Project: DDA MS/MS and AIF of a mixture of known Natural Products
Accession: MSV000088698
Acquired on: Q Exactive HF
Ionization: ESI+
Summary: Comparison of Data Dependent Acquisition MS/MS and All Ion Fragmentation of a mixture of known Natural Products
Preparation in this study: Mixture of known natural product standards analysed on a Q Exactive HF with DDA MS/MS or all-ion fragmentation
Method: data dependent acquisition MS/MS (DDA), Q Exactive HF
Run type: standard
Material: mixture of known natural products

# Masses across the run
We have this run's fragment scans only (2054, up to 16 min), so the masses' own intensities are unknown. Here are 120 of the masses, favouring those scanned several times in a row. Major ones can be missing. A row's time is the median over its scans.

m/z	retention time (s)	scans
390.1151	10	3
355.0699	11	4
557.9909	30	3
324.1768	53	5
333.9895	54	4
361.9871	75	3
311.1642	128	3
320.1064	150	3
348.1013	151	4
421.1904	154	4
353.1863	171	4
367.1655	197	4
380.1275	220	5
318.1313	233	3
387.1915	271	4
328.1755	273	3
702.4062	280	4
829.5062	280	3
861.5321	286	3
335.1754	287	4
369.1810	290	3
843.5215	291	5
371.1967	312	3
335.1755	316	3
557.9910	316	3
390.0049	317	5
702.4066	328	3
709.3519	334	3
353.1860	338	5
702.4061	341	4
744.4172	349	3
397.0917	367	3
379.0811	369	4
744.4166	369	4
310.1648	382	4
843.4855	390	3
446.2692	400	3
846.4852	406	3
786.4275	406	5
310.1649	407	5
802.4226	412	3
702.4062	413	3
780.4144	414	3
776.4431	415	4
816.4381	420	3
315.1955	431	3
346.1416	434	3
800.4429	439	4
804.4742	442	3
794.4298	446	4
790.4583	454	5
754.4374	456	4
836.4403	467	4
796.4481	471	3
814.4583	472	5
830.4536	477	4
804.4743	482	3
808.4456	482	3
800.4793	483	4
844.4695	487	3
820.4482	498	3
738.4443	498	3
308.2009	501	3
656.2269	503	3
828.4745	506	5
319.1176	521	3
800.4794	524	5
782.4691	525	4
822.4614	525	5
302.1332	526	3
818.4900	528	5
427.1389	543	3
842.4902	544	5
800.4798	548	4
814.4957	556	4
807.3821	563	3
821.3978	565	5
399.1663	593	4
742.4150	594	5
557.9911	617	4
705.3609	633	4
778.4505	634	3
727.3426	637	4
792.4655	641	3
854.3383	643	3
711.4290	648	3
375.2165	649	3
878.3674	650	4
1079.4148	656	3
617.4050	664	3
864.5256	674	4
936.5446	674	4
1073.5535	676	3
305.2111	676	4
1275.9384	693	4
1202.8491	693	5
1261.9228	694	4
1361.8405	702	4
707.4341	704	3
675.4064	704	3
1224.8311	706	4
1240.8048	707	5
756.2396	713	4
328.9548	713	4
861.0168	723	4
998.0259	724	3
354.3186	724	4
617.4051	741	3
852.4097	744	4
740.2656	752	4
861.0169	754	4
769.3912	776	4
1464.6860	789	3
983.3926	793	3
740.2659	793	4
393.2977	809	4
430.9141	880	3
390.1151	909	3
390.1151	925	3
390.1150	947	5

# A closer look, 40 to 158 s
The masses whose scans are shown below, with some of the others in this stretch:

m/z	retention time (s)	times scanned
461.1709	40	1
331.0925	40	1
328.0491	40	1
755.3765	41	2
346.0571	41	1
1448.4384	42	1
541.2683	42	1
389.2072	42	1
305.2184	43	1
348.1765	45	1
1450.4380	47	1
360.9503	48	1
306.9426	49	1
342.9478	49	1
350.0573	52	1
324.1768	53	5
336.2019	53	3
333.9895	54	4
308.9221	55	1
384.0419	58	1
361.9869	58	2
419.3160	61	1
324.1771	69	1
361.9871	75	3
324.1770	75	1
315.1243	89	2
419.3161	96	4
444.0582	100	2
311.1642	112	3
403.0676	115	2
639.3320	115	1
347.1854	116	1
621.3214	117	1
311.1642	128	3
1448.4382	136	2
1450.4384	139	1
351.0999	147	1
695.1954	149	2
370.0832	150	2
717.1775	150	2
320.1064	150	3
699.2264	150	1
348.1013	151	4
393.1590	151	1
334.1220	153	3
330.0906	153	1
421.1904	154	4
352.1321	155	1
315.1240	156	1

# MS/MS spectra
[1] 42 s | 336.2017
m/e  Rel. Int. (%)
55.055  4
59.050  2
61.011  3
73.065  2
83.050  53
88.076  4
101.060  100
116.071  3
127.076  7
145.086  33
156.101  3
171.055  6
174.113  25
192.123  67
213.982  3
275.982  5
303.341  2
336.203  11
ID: Ion formula probably C15H30NO7+. Confidence 0.80.
Peak assignments:
336.203 precursor
192.123 C8H18NO4+ (loss of C7H12O3)
174.113 C8H16NO3+ (loss of C7H14O4)
145.086 C7H13O3+ (loss of C8H17NO4)
127.076 C7H11O2+
101.060 C5H9O2+
83.050 C5H7O+

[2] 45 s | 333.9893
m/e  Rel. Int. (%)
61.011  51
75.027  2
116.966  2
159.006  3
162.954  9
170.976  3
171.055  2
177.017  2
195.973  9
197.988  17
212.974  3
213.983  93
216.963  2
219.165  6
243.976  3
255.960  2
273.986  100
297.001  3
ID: Likely inorganic or metal-containing ion. Confidence 0.80.

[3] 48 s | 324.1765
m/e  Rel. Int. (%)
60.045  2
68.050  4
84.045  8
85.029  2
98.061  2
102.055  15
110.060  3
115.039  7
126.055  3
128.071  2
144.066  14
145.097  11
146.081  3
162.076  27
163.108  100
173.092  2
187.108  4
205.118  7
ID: Ion C12H26N3O7+, likely [M+H]+ of C12H25N3O7; structure open. Confidence 0.99. Likely class: Organooxygen compounds.
Possible structures for C12H25N3O7 [M+H]+ (probability):
27% 4-O-(6-Amino-6-deoxy-glucopyranosyl)-2-deoxy-streptamine, NCC1OC(OC2C(N)CC(N)C(O)C2O)C(O)C(O)C1O
21% Paromamine, NC1CC(N)C(OC2OC(CO)C(O)C(O)C2N)C(O)C1O
10% Tobramycin, fragment AB or degraded, NC1CC(N)C(OC2OC(CO)C(O)C(N)C2O)C(O)C1O
42% something else
Peak assignments:
205.118 C8H17N2O4+ (loss of C4H9NO3)
163.108 C6H15N2O3+ (loss of C6H11NO4)
162.076 C6H12NO4+ (loss of C6H14N2O3)
145.097 C6H13N2O2+ (loss of C6H13NO5)
144.066 C6H10NO3+ (loss of C6H16N2O4)
115.039 C5H7O3+
102.055 C4H8NO2+
84.045 C4H6NO+
68.050 C4H6N+

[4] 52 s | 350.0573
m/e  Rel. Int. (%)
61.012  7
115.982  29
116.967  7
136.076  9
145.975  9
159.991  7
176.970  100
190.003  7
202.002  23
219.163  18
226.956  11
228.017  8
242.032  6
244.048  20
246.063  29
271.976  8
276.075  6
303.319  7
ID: By mass alone: 136.076 C8H10NO+. No formula scored well. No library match.

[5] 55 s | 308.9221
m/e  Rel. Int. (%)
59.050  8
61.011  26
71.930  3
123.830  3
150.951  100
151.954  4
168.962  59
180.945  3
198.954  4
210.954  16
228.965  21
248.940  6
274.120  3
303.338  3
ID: Likely inorganic or metal-containing ion. Confidence 0.80.

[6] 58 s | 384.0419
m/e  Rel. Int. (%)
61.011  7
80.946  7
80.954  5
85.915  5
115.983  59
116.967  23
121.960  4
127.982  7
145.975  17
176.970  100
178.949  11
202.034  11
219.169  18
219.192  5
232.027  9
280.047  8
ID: Likely inorganic or metal-containing ion. Confidence 0.65.

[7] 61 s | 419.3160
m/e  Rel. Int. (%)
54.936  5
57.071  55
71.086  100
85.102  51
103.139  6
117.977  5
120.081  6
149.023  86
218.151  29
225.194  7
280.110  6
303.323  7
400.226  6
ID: Ion C26H43O4+, likely [M+H]+ of C26H42O4; structure open. Confidence 0.95. Likely class: Benzene and substituted derivatives.
Peak assignments:
149.023 C8H5O3+
85.102 C6H13+
71.086 C5H11+
57.071 C4H9+

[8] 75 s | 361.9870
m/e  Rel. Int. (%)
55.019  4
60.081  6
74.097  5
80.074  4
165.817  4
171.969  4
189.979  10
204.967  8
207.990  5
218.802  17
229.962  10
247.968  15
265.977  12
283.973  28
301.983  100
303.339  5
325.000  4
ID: Likely inorganic or metal-containing ion. Confidence 0.80.

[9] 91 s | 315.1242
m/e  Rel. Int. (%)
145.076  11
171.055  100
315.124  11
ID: Ion C19H15N4O+, likely [M+H]+ of C19H14N4O; structure open. Confidence 0.89.
Possible structures for C19H14N4O [M+H]+ (probability):
27% 1,3-di(quinolin-6-yl)urea, O=C(Nc1ccc2ncccc2c1)Nc1ccc2ncccc2c1
7% 1,3-di(quinolin-8-yl)urea, O=C(Nc1cccc2cccnc12)Nc1cccc2cccnc12
4% 1,3-di(isoquinolin-5-yl)urea, O=C(Nc1cccc2cnccc12)Nc1cccc2cnccc12
3% 1,3-di(quinolin-5-yl)urea, O=C(Nc1cccc2ncccc12)Nc1cccc2ncccc12
59% something else
Peak assignments:
315.124 precursor
171.055 C10H7N2O+ (loss of C9H8N2)
145.076 C9H9N2+ (loss of C10H6N2O)

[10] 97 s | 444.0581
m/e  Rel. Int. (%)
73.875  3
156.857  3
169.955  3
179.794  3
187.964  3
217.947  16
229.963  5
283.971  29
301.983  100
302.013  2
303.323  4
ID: Likely inorganic or metal-containing ion. Confidence 0.80.

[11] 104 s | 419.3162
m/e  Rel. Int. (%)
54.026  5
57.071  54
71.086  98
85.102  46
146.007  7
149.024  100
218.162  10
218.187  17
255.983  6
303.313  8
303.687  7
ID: Ion C26H43O4+, likely [M+H]+ of C26H42O4; structure open. Confidence 0.96. Likely class: Benzene and substituted derivatives.
Peak assignments:
149.024 C8H5O3+
85.102 C6H13+
71.086 C5H11+
57.071 C4H9+

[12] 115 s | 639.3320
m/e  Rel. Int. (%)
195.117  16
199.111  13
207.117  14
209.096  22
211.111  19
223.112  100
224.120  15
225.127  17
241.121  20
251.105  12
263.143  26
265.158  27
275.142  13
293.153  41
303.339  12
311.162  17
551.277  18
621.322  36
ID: Ion formula probably C40H47O7+. Confidence 0.66.
Possible structures for C40H46O7 [M+H]+ (probability):
38% Biskallolide A, C=C(C)C1CCC2=CC(OC2=O)C(C(=C)C)c2cc(C)c(o2)C1OC1c2oc(cc2C)C(C(=C)C)C2C=C(CCC1C(=C)C)C(=O)O2
12% C=C(C)C1CCC2=CC(OC2=O)C(=C(C)C)c2cc(C)c(o2)C1OC1c2oc(cc2C)C(=C(C)C)C2C=C(CCC1C(=C)C)C(=O)O2
50% something else
Peak assignments:
621.322 C40H45O6+ (loss of H2O)
293.153 C20H21O2+
263.143 C19H19O+
225.127 C16H17O+
224.120 C16H16O+•
223.112 C16H15O+
211.111 C15H15O+
209.096 C15H13O+
207.117 C16H15+
199.111 C14H15O+
195.117 C15H15+

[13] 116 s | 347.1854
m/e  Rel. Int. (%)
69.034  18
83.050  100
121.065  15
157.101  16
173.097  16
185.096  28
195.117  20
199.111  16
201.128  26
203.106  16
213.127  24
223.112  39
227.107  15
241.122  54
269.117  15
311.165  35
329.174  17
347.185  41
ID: Composition C20H27O5+; not identified further. Confidence 1.00.
Peak assignments:
347.185 precursor
311.165 C20H23O3+ (loss of 2 H2O)
269.117 C17H17O3+
241.122 C16H17O2+ (loss of C4H10O3)
227.107 C15H15O2+ (loss of C5H12O3)
213.127 C15H17O+ (loss of C5H10O4)
203.106 C13H15O2+ (loss of C7H12O3)
201.128 C14H17O+ (loss of C6H10O4)
199.111 C14H15O+ (loss of C6H12O4)
195.117 C15H15+ (loss of C5H12O5)
185.096 C13H13O+ (loss of C7H14O4)
173.097 C12H13O+ (loss of C8H14O4)
157.101 C12H13+ (loss of C8H14O5)
121.065 C8H9O+
83.050 C5H7O+
69.034 C4H5O+

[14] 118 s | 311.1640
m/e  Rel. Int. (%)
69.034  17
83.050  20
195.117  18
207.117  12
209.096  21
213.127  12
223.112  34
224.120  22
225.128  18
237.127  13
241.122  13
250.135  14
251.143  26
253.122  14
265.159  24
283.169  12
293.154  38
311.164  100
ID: Composition C20H23O3+; not identified further. Confidence 1.00.
Peak assignments:
311.164 precursor
293.154 C20H21O2+ (loss of H2O)
283.169 C19H23O2+ (loss of CO)
265.159 C19H21O+ (loss of CH2O2)
253.122 C17H17O2+ (loss of C3H6O)
251.143 C18H19O+ (loss of C2H4O2)
250.135 C18H18O+•
241.122 C16H17O2+ (loss of C4H6O)
237.127 C17H17O+ (loss of C3H6O2)
225.128 C16H17O+ (loss of C4H6O2)
224.120 C16H16O+•
223.112 C16H15O+ (loss of C4H8O2)
213.127 C15H17O+ (loss of C5H6O2)
209.096 C15H13O+ (loss of C5H10O2)
207.117 C16H15+ (loss of C4H8O3)
195.117 C15H15+ (loss of C5H8O3)
83.050 C5H7O+
69.034 C4H5O+

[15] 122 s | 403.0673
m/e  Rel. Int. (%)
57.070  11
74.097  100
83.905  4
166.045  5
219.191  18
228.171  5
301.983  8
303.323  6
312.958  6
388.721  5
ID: By mass alone: 74.097 C4H12N+, 57.070 C4H9+. Ranked ion formulas (unconfirmed): C23H16ClN2OS+, score 0.20. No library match.

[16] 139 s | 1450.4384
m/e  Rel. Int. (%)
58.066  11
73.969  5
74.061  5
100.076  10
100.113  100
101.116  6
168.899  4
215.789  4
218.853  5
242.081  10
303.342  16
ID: Ion formula probably C66H76Cl2N9O24+. The selected precursor is its M+2 isotope peak. Confidence 0.82.

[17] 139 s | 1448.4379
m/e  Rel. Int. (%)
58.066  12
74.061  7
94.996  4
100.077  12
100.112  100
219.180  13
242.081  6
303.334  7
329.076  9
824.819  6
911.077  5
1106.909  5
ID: Ion C66H76Cl2N9O24+, likely [M+H]+ of C66H75Cl2N9O24; structure open. Confidence 0.96.
Possible structures for C66H75Cl2N9O24 [M+H]+ (probability):
7% chloroorienticin B, CNC(CC(C)C)C(=O)NC1C(O)=NC(CC(N)=O)C(O)=NC2C(O)=NC3C(O)=NC(C(O)=NC(C(=O)O)c4cc(O)cc(O)c4-c4cc3ccc4O)C(OC3CC(C)(N)C(O)C(C)O3)c3ccc(c(Cl)c3)Oc3cc2cc(c3OC2OC(CO)C(O)C(O)C2O)Oc2ccc(cc2Cl)C1O
4% CNC(CC(C)C)C(=O)NC1C(=O)NC(CC(N)=O)C(=O)NC2C(=O)NC3C(=O)NC(C(=O)NC(C(=O)O)c4cc(O)cc(O)c4-c4cc3ccc4O)C(O)c3ccc(c(Cl)c3)Oc3cc2cc(c3OC2OC(CO)C(O)C(O)C2OC2OC(C)C(C)(N)CC2O)Oc2ccc(cc2Cl)C1O
89% something else
Peak assignments:
100.112 C6H14N+
100.077 C5H10NO+
74.061 C3H8NO+
58.066 C3H8N+

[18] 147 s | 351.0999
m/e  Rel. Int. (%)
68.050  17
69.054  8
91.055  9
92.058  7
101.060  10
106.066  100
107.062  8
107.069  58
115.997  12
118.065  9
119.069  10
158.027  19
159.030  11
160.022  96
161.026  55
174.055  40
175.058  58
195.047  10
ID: By mass alone: 118.065 C8H8N+, 106.066 C7H8N+, 91.055 C7H7+. No formula scored well. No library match.

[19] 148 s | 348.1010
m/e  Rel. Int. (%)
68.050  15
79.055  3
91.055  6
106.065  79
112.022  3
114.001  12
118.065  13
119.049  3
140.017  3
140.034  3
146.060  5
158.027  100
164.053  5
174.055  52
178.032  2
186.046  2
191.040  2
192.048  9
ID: Ion C16H18N3O4S+, likely [M+H]+ of C16H17N3O4S; structure open. Confidence 1.00. Likely class: Lactams.
Peak assignments:
192.048 C10H10NOS+ (loss of C6H8N2O3)
174.055 C10H8NO2+ (loss of C6H10N2O2S)
164.053 C9H10NS+ (loss of C7H8N2O4)
158.027 C6H8NO2S+ (loss of C10H10N2O2)
146.060 C9H8NO+
118.065 C8H8N+
114.001 C4H4NOS+
106.065 C7H8N+
91.055 C7H7+
68.050 C4H6N+

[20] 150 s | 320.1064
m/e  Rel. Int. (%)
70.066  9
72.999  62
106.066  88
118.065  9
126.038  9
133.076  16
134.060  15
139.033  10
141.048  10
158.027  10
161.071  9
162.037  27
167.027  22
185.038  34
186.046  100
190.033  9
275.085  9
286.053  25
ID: Ion C15H18N3O3S+, likely [M+H]+ of C15H17N3O3S; structure open. Confidence 0.88.
Peak assignments:
275.085 C14H15N2O2S+ (loss of CH3NO)
190.033 C10H8NOS+ (loss of C5H10N2O2)
186.046 C7H10N2O2S+•
185.038 C7H9N2O2S+ (loss of C8H9NO)
167.027 C7H7N2OS+ (loss of C8H11NO2)
162.037 C9H8NS+ (loss of C6H10N2O3)
161.071 C9H9N2O+ (loss of C6H9NO2S)
158.027 C6H8NO2S+ (loss of C9H10N2O)
141.048 C6H9N2S+ (loss of C9H9NO3)
139.033 C6H7N2S+ (loss of C9H11NO3)
134.060 C8H8NO+ (loss of C7H10N2O2S)
133.076 C8H9N2+ (loss of C7H9NO3S)
126.038 C6H8NS+ (loss of C9H10N2O3)
118.065 C8H8N+
106.066 C7H8N+
70.066 C4H8N+

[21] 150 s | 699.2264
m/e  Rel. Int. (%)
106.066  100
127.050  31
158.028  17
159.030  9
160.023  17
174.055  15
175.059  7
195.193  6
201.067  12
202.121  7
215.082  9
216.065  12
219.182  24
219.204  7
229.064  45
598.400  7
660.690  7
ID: Ion formula probably C32H39N6O8S2+. Confidence 0.51.
Possible structures for C32H38N6O8S2 [M+H]+ (probability):
44% CC1(C)SC(C(NC(=O)C(N)c2ccccc2)C(=O)NC(C(=O)NC2C(=O)N3C2SC(C)(C)C3C(=O)O)c2ccccc2)NC1C(=O)O
56% something else
Peak assignments:
229.064 C9H13N2O3S+
219.182 C9H23N4O2+
216.065 C4H14N3O5S+
201.067 C11H9N2O2+
174.055 C10H8NO2+
158.028 C6H8NO2S+
127.050 C5H7N2O2+
106.066 C7H8N+

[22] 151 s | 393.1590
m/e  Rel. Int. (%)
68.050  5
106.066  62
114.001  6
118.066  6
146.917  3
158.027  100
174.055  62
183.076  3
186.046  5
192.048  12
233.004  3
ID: Ranked ion formulas (unconfirmed): C18H25N4O4S+, score 0.62. The first would be C18H24N4O4S as [M+H]+. If C18H25N4O4S+: fragments: 192.048 C10H10NOS+, 174.055 C10H8NO2+, 158.027 C6H8NO2S+, 118.066 C8H8N+, 114.001 C4H4NOS+, 106.066 C7H8N+, 68.050 C4H6N+. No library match.

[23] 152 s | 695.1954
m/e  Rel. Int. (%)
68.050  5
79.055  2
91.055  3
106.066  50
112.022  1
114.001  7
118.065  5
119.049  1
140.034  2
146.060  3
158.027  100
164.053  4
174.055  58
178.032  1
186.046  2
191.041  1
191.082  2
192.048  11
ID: Comes out with scan 19, and the two masses fit one molecule, C16H17N3O4S, as [M+H]+ there and [2M+H]+ here. That would make the ion C32H35N6O8S2+.
Peak assignments:
192.048 C10H10NOS+
174.055 C10H8NO2+
158.027 C6H8NO2S+
118.065 C8H8N+
114.001 C4H4NOS+
106.066 C7H8N+
68.050 C4H6N+

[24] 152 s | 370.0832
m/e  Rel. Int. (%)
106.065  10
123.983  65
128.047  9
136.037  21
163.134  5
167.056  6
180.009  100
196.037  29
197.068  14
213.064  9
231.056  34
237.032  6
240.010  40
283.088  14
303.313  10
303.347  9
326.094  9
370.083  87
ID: Appears at about the same time as scan 19, and together they fit one molecule, C16H17N3O4S, as [M+H]+ there and [M+Na]+ here. So this ion is probably C16H17N3NaO4S+.
Peak assignments:
370.083 precursor
326.094 C15H17N3NaO2S+ (loss of CO2)
283.088 C14H16N2NaOS+ (loss of C2HNO3)
240.010 C11H7NNaO2S+ (loss of C5H10N2O2)
237.032 C8H10N2NaO3S+ (loss of C8H7NO)
213.064 C10H10N2NaO2+ (loss of C6H7NO2S)
197.068 C10H10N2NaO+ (loss of C6H7NO3S)
196.037 C10H7NNaO2+ (loss of C6H10N2O2S)
136.037 C5H7NNaO2+
128.047 C7H7NNa+
123.983 C3H3NNaOS+
106.065 C7H8N+

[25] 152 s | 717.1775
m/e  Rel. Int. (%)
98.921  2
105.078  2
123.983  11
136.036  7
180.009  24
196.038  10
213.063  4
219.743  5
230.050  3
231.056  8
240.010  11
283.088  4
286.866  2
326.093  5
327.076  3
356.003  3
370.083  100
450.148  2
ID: Comes out with scan 19, and the two masses fit one molecule, C16H17N3O4S, as [M+H]+ there and [2M+Na]+ here. So this ion is probably C32H34N6NaO8S2+.
Peak assignments:
240.010 C11H7NNaO2S+
196.038 C10H7NNaO2+
136.036 C5H7NNaO2+
123.983 C3H3NNaOS+

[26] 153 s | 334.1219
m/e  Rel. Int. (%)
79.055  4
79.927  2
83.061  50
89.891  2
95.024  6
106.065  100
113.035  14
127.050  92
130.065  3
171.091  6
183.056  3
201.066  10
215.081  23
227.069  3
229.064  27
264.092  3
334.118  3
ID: Best formula C16H19N3O3S as [M+H]+; not identified further.
Peak assignments:
229.064 C9H13N2O3S+ (loss of C7H7N)
215.081 C12H11N2O2+ (loss of C4H9NOS)
201.066 C11H9N2O2+ (loss of C5H11NOS)
127.050 C5H7N2O2+
113.035 C4H5N2O2+
106.065 C7H8N+
95.024 C4H3N2O+
83.061 C4H7N2+

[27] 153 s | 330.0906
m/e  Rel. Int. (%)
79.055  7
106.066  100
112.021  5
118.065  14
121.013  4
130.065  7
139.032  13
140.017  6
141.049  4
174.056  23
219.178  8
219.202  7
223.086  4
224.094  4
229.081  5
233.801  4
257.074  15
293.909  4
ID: Ion C16H16N3O3S+, likely [M+H]+ of C16H15N3O3S; structure open. Confidence 0.76.
Peak assignments:
257.074 C14H13N2OS+ (loss of C2H3NO2)
223.086 C14H11N2O+ (loss of C2H5NO2S)
174.056 C10H8NO2+ (loss of C6H8N2OS)
141.049 C6H9N2S+ (loss of C10H7NO3)
140.017 C6H6NOS+ (loss of C10H10N2O2)
139.032 C6H7N2S+ (loss of C10H9NO3)
130.065 C9H8N+
118.065 C8H8N+
112.021 C5H6NS+
106.066 C7H8N+
79.055 C6H7+

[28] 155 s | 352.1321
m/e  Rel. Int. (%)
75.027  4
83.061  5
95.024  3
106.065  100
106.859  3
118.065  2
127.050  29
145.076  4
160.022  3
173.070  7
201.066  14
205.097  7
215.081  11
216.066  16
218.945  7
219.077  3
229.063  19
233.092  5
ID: By mass alone: 127.050 C5H7N2O2+, 106.065 C7H8N+, 83.061 C4H7N2+. Ranked ion formulas (unconfirmed): C16H22N3O4S+, score 0.19. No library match.

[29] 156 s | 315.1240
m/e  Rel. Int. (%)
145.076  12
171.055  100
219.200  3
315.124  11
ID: Ion C19H15N4O+, likely [M+H]+ of C19H14N4O; structure open. Confidence 0.89.
Possible structures for C19H14N4O [M+H]+ (probability):
27% 1,3-di(quinolin-6-yl)urea, O=C(Nc1ccc2ncccc2c1)Nc1ccc2ncccc2c1
7% 1,3-di(quinolin-8-yl)urea, O=C(Nc1cccc2cccnc12)Nc1cccc2cccnc12
4% 1,3-di(isoquinolin-5-yl)urea, O=C(Nc1cccc2cnccc12)Nc1cccc2cnccc12
3% 1,3-di(quinolin-5-yl)urea, O=C(Nc1cccc2ncccc12)Nc1cccc2ncccc12
59% something else
Peak assignments:
315.124 precursor
171.055 C10H7N2O+ (loss of C9H8N2)
145.076 C9H9N2+ (loss of C10H6N2O)

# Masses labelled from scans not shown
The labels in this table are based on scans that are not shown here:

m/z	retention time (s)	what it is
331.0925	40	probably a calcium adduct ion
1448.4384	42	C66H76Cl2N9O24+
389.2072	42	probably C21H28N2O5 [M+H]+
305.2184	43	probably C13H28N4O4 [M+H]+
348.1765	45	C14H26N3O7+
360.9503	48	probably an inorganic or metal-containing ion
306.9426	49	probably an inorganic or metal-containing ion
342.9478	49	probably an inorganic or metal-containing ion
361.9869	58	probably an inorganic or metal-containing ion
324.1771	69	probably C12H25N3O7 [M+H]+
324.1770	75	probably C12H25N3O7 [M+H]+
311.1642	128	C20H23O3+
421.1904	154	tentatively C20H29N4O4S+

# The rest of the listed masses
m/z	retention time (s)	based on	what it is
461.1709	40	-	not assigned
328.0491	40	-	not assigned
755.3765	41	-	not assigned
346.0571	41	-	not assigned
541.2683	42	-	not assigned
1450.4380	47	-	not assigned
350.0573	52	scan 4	not assigned
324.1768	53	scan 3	probably C12H25N3O7 [M+H]+
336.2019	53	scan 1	tentatively C15H30NO7+
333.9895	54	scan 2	probably an inorganic or metal-containing ion
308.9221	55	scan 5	probably an inorganic or metal-containing ion
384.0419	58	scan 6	probably an inorganic or metal-containing ion
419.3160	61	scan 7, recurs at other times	probably C26H42O4 [M+H]+ (perhaps background, or a peak's tail)
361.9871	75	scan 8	probably an inorganic or metal-containing ion
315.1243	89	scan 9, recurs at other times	probably C19H14N4O [M+H]+ (perhaps background, or a peak's tail)
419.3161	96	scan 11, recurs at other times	probably C26H42O4 [M+H]+ (perhaps background, or a peak's tail)
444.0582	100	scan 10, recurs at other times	probably an inorganic or metal-containing ion (perhaps background, or a peak's tail)
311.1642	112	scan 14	C20H23O3+
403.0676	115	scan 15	not assigned
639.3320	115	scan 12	tentatively C40H47O7+
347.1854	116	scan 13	C20H27O5+
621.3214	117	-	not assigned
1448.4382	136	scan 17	probably C66H75Cl2N9O24 [M+H]+
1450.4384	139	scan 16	perhaps an isotope peak of C66H76Cl2N9O24+
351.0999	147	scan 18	not assigned
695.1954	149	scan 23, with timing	probably [2M+H]+ of the molecule that gives 348.1013 (C16H17N3O4S)
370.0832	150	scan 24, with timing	probably [M+Na]+ of the molecule that gives 348.1013 (C16H17N3O4S)
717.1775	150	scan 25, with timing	probably [2M+Na]+ of the molecule that gives 348.1013 (C16H17N3O4S)
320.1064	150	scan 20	probably C15H17N3O3S [M+H]+
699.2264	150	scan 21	tentatively C32H39N6O8S2+
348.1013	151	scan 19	probably C16H17N3O4S [M+H]+
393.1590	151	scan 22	not assigned
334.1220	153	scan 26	probably C16H19N3O3S [M+H]+
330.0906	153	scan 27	probably C16H15N3O3S [M+H]+
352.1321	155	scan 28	not assigned
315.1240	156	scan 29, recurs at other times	probably C19H14N4O [M+H]+ (perhaps background, or a peak's tail)

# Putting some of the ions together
- At 151 s, 4 masses probably come from one molecule, C16H17N3O4S: 348.1013 [M+H]+, 370.0832 [M+Na]+, 695.1954 [2M+H]+ and 717.1775 [2M+Na]+.